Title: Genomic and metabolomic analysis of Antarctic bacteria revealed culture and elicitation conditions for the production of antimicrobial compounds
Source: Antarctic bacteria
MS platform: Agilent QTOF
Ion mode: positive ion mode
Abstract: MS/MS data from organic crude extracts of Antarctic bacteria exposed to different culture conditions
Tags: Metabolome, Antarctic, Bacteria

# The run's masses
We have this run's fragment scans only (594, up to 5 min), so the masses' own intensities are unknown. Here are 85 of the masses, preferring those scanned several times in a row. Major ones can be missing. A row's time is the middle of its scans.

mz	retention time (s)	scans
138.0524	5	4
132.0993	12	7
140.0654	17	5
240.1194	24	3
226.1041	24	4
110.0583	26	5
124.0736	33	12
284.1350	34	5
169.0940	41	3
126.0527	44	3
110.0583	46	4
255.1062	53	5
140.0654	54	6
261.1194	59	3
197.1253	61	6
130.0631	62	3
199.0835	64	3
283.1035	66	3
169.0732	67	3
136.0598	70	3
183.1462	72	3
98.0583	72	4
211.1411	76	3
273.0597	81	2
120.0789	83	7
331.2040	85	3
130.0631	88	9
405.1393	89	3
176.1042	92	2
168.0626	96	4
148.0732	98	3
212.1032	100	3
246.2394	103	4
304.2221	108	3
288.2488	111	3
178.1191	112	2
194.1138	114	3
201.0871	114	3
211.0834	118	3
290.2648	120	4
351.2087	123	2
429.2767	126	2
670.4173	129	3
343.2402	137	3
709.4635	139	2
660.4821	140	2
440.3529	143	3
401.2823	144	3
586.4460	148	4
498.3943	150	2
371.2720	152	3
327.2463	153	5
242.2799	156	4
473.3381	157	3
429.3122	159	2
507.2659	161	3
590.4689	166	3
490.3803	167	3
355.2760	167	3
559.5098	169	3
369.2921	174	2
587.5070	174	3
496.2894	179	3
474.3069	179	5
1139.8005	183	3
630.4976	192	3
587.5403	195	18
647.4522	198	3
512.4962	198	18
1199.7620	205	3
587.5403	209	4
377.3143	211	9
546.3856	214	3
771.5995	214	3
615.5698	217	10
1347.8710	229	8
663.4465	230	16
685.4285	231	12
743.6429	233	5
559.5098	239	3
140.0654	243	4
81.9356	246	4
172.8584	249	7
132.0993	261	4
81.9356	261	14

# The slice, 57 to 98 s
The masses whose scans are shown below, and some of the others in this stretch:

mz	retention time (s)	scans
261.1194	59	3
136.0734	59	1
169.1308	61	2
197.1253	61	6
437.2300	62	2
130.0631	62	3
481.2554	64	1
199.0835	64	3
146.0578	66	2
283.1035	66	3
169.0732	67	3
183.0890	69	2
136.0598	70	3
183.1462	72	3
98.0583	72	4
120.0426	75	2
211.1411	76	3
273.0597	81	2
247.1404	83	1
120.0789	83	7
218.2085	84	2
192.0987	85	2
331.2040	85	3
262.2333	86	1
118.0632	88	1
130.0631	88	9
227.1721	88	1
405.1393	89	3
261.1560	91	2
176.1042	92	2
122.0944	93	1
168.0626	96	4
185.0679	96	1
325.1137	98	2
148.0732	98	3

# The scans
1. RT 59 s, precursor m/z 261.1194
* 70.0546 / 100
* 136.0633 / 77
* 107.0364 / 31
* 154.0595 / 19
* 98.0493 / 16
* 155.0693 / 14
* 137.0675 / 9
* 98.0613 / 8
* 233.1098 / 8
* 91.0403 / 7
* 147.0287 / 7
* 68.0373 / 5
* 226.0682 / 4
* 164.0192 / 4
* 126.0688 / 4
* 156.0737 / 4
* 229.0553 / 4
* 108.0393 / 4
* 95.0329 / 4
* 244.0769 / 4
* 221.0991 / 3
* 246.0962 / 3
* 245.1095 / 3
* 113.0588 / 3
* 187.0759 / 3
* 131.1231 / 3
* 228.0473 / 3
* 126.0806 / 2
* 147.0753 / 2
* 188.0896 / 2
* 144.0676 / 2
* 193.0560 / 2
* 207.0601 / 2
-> The ion is C14H17N2O3+. This scan alone may not settle the call. Much of the strong signal is not assigned to this ion.

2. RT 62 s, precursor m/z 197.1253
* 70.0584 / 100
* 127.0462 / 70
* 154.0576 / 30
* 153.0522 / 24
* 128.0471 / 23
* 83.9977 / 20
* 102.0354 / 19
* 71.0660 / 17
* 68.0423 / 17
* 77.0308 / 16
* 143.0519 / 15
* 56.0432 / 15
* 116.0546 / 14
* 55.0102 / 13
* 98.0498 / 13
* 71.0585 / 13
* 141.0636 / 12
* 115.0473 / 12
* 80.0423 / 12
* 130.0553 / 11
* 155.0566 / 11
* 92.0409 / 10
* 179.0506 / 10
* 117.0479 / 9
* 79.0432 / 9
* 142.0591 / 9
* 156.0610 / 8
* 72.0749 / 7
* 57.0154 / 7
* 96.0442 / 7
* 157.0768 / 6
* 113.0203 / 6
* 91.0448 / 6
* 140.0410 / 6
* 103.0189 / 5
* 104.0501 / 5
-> Mass differences fit C4H8 to 141.0636. No confident formula. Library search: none.

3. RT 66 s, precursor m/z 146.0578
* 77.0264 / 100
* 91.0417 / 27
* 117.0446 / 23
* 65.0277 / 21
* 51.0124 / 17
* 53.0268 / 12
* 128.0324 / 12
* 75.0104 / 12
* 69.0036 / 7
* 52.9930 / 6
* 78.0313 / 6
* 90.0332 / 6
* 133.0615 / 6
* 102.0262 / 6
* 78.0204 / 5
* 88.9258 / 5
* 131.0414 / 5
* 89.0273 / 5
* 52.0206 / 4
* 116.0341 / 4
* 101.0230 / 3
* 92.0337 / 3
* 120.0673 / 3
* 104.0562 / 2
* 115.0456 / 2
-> Ion formula probably C9H8NO+. This scan alone may not settle the call.
Annotated peaks: 90.0332 C6H4N+ loss of C3H4O

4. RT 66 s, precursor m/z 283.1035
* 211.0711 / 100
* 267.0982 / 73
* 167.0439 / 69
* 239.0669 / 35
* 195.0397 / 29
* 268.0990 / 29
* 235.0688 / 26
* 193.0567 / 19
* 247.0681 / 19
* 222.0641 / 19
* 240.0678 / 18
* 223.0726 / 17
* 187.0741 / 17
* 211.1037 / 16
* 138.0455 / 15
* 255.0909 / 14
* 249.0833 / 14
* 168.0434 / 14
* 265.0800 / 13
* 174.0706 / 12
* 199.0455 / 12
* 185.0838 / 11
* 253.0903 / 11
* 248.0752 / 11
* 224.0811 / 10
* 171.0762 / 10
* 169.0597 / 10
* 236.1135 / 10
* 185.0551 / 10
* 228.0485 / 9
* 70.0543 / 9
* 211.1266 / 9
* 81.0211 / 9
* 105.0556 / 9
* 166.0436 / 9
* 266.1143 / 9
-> Ion formula probably C16H15N2O3+. This scan alone may not settle the call.

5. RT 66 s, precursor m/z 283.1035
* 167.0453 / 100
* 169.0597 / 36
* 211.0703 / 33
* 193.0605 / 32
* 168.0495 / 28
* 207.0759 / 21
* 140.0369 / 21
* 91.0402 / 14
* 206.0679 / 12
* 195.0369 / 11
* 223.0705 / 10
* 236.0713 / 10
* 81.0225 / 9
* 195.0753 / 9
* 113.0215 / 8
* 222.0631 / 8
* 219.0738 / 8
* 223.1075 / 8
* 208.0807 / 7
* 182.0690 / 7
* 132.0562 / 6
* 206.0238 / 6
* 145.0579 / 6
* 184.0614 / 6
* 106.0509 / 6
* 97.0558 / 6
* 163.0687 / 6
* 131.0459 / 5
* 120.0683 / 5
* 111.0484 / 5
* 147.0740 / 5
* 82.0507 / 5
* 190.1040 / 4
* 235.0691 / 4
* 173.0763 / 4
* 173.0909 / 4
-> Ion formula probably C16H15N2O3+. This scan alone may not settle the call.
Annotated peaks: 91.0402 C3H7O3+ loss of C13H8N2 | 106.0509 C3H8NO3+ loss of C13H7N | 113.0215 C5H5O3+ loss of C11H10N2 | 131.0459 C4H7N2O3+ loss of C12H8 | 167.0453 C7H7N2O3+ loss of C9H8 | 169.0597 C7H9N2O3+ loss of C9H6 | 193.0605 C9H9N2O3+ loss of C7H6 | 195.0753 C9H11N2O3+ loss of C7H4 | 207.0759 C10H11N2O3+ loss of C6H4 | 219.0738 C11H11N2O3+ loss of C5H4 | 236.0713 C15H10NO2+ loss of CH5NO

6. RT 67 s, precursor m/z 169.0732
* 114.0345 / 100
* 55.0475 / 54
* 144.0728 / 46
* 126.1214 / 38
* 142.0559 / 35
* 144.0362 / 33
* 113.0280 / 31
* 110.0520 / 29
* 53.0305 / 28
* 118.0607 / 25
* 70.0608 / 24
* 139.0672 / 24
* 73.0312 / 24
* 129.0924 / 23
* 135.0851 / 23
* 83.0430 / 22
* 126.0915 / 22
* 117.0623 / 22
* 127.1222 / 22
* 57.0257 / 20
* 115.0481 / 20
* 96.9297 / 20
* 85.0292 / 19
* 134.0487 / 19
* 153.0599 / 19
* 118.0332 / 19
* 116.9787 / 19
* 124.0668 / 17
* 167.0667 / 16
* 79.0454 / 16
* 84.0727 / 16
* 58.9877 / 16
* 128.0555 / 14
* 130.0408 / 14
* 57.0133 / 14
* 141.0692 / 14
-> Mass differences fit H2S to 135.0851. No confident formula. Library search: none.

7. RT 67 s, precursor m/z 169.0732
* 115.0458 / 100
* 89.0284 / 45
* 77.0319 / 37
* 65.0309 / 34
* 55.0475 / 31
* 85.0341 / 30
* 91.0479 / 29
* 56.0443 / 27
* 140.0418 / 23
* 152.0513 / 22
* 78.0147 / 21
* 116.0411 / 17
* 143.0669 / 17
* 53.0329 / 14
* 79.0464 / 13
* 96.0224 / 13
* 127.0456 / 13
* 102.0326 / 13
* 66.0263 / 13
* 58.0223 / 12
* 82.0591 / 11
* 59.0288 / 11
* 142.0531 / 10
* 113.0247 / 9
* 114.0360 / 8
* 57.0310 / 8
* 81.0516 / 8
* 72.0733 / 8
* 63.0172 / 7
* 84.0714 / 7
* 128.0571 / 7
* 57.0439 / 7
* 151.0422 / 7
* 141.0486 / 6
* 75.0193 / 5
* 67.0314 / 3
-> Ion formula probably C9H10N2Na+. Another ion of the same compound would help confirm this. Much of the strong signal is not assigned to this ion.

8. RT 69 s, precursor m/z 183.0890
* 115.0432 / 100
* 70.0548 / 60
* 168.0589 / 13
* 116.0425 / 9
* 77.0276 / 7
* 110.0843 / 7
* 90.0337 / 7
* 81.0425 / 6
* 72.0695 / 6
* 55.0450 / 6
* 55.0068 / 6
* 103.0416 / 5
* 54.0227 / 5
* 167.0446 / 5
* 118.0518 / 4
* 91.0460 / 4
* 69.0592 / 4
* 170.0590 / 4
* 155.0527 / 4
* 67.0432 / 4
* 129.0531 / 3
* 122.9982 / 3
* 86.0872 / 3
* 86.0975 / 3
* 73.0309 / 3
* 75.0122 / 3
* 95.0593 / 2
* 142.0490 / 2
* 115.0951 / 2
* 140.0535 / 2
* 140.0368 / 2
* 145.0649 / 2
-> Ion formula probably C12H11N2+. This scan alone may not settle the call. Much of the strong signal is not assigned to this ion.

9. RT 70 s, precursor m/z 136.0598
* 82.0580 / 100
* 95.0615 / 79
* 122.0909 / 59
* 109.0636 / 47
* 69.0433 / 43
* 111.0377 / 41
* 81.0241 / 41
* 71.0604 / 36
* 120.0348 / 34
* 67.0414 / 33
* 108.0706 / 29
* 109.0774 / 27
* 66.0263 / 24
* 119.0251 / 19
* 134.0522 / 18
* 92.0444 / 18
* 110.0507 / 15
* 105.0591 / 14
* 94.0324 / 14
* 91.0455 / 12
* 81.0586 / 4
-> Fragments with one fitting formula: 71.0604 C3H7N2+, 69.0433 C3H5N2+. No confident formula. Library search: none.

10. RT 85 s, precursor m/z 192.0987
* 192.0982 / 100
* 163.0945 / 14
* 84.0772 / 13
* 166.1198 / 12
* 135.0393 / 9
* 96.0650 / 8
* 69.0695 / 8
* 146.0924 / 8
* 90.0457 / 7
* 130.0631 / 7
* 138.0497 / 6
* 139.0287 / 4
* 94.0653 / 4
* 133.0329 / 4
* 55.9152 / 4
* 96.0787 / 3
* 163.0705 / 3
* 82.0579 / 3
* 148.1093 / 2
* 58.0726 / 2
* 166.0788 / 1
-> Mass differences fit CO2 to 148.1093, CH2O2 to 146.0924. Fragments with one fitting formula: 94.0653 C6H8N+, 69.0695 C5H9+. No confident formula. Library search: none.

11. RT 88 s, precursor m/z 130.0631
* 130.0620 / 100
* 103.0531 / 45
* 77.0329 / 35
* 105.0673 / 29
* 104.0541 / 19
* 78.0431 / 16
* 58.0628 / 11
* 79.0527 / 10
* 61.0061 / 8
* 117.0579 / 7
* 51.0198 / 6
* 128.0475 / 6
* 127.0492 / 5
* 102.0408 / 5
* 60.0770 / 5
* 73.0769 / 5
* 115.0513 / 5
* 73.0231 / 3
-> Mass differences fit HCN to 103.0531. No confident formula. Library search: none.

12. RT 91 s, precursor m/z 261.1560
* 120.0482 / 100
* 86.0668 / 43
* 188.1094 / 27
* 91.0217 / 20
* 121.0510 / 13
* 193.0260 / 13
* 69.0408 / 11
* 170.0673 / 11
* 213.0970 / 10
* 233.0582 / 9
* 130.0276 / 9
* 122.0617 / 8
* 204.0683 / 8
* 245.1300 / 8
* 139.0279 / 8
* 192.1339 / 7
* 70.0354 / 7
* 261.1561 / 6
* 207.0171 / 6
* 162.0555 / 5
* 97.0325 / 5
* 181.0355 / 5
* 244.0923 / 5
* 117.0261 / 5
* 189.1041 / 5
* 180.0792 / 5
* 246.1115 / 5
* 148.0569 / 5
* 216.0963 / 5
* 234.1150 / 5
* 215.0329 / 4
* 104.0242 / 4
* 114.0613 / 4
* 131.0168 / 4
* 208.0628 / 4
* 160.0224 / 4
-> Ion formula probably C15H21N2O2+. This scan alone may not settle the call. Much of the strong signal is not assigned to this ion.

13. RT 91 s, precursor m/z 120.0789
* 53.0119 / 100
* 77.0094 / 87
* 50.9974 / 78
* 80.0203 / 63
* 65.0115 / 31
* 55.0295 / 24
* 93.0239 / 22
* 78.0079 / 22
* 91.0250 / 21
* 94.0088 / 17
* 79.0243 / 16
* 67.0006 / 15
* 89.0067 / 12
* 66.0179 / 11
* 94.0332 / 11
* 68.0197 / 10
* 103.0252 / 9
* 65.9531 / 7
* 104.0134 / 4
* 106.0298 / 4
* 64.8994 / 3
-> No confident formula. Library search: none.

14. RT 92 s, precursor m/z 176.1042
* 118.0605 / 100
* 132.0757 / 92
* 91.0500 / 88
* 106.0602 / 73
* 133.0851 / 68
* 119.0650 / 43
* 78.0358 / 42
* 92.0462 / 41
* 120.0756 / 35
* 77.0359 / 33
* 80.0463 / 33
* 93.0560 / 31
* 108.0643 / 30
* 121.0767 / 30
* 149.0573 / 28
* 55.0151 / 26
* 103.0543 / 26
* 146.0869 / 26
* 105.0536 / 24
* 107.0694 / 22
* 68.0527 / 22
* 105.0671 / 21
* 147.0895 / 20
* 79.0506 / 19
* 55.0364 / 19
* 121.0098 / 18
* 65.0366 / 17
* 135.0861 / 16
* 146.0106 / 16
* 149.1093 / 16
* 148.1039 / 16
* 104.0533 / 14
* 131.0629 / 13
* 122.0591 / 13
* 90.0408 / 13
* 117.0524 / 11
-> Fragments with one fitting formula: 107.0694 C4H11O3+, 105.0536 C4H9O3+. No confident formula. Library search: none.

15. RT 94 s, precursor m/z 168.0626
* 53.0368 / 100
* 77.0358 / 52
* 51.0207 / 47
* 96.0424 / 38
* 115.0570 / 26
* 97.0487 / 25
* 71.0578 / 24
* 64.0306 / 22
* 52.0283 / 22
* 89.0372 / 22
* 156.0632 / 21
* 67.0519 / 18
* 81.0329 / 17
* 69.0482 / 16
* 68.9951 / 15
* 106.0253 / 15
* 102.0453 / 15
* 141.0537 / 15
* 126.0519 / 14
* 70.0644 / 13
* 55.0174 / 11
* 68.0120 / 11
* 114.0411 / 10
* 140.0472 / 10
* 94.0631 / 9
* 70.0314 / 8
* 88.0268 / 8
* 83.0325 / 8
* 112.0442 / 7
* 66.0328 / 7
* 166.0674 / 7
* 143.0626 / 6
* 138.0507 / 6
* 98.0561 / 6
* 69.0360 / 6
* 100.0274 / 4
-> Ion C6H11NNaO3+, likely [M+Na]+ of C6H11NO3; structure open. This scan alone may not settle the call.
Annotated peaks: 55.0174 C3H3O+ loss of C3H8NNaO2 | 68.9951 CH2NaO2+ loss of C5H9NO | 70.0644 C4H8N+ loss of C2H3NaO3 | 81.0329 C5H5O+ | 94.0631 C4H9NNa+ loss of C2H2O3 | 96.0424 C3H7NNaO+ loss of C3H4O2 | 98.0561 C3H9NNaO+ loss of C3H2O2 | 106.0253 C4H5NNaO+ loss of C2H6O2 | 126.0519 C4H9NNaO2+ loss of C2H2O | 138.0507 C5H9NNaO2+ loss of CH2O

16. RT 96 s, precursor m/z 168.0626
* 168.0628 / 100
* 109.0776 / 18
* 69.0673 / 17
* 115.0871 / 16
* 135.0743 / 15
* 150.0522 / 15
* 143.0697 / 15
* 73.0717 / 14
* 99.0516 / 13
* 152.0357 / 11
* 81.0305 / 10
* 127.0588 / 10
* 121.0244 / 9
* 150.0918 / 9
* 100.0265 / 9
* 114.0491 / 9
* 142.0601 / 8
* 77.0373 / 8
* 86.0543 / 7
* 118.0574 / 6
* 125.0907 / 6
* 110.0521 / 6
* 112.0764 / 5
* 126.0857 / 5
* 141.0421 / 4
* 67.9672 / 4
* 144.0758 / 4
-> Ion formula probably C6H11NNaO3+. This scan alone may not settle the call.

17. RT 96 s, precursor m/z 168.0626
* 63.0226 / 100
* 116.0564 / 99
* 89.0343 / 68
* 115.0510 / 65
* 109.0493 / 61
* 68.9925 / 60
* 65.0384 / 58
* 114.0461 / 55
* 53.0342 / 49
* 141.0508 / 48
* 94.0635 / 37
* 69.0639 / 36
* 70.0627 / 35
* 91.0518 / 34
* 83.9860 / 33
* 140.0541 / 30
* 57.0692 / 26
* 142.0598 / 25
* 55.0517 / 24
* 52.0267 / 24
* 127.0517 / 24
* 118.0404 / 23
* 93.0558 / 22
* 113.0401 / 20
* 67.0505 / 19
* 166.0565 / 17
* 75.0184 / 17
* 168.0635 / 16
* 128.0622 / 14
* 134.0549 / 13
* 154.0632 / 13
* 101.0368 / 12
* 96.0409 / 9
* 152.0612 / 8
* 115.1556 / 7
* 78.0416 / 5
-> Ion formula probably C6H11NNaO3+. This scan alone may not settle the call.

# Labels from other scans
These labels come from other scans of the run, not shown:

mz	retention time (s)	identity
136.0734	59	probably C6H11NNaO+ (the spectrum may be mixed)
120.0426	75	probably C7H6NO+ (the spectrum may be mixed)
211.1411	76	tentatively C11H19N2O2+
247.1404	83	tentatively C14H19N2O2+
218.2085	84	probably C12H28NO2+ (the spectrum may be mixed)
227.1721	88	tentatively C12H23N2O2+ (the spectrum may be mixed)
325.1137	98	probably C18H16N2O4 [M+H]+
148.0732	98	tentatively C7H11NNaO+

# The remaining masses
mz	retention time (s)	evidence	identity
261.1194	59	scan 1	probably C14H17N2O3+ (the spectrum may be mixed)
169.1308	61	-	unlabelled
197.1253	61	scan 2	unlabelled
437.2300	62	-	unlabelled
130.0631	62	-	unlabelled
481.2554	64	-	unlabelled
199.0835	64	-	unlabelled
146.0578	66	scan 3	tentatively C9H8NO+
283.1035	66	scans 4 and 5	tentatively C16H15N2O3+
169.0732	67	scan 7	tentatively C9H10N2Na+ (the spectrum may be mixed)
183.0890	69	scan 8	tentatively C12H11N2+ (the spectrum may be mixed)
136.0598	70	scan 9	unlabelled
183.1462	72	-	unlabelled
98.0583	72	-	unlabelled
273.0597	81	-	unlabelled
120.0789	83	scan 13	unlabelled
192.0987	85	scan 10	unlabelled
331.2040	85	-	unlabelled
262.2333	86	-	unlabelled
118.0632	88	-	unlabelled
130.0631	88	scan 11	unlabelled
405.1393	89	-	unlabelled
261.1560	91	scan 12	tentatively C15H21N2O2+ (the spectrum may be mixed)
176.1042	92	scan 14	unlabelled
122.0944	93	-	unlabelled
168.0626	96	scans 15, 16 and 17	probably C6H11NO3 [M+Na]+
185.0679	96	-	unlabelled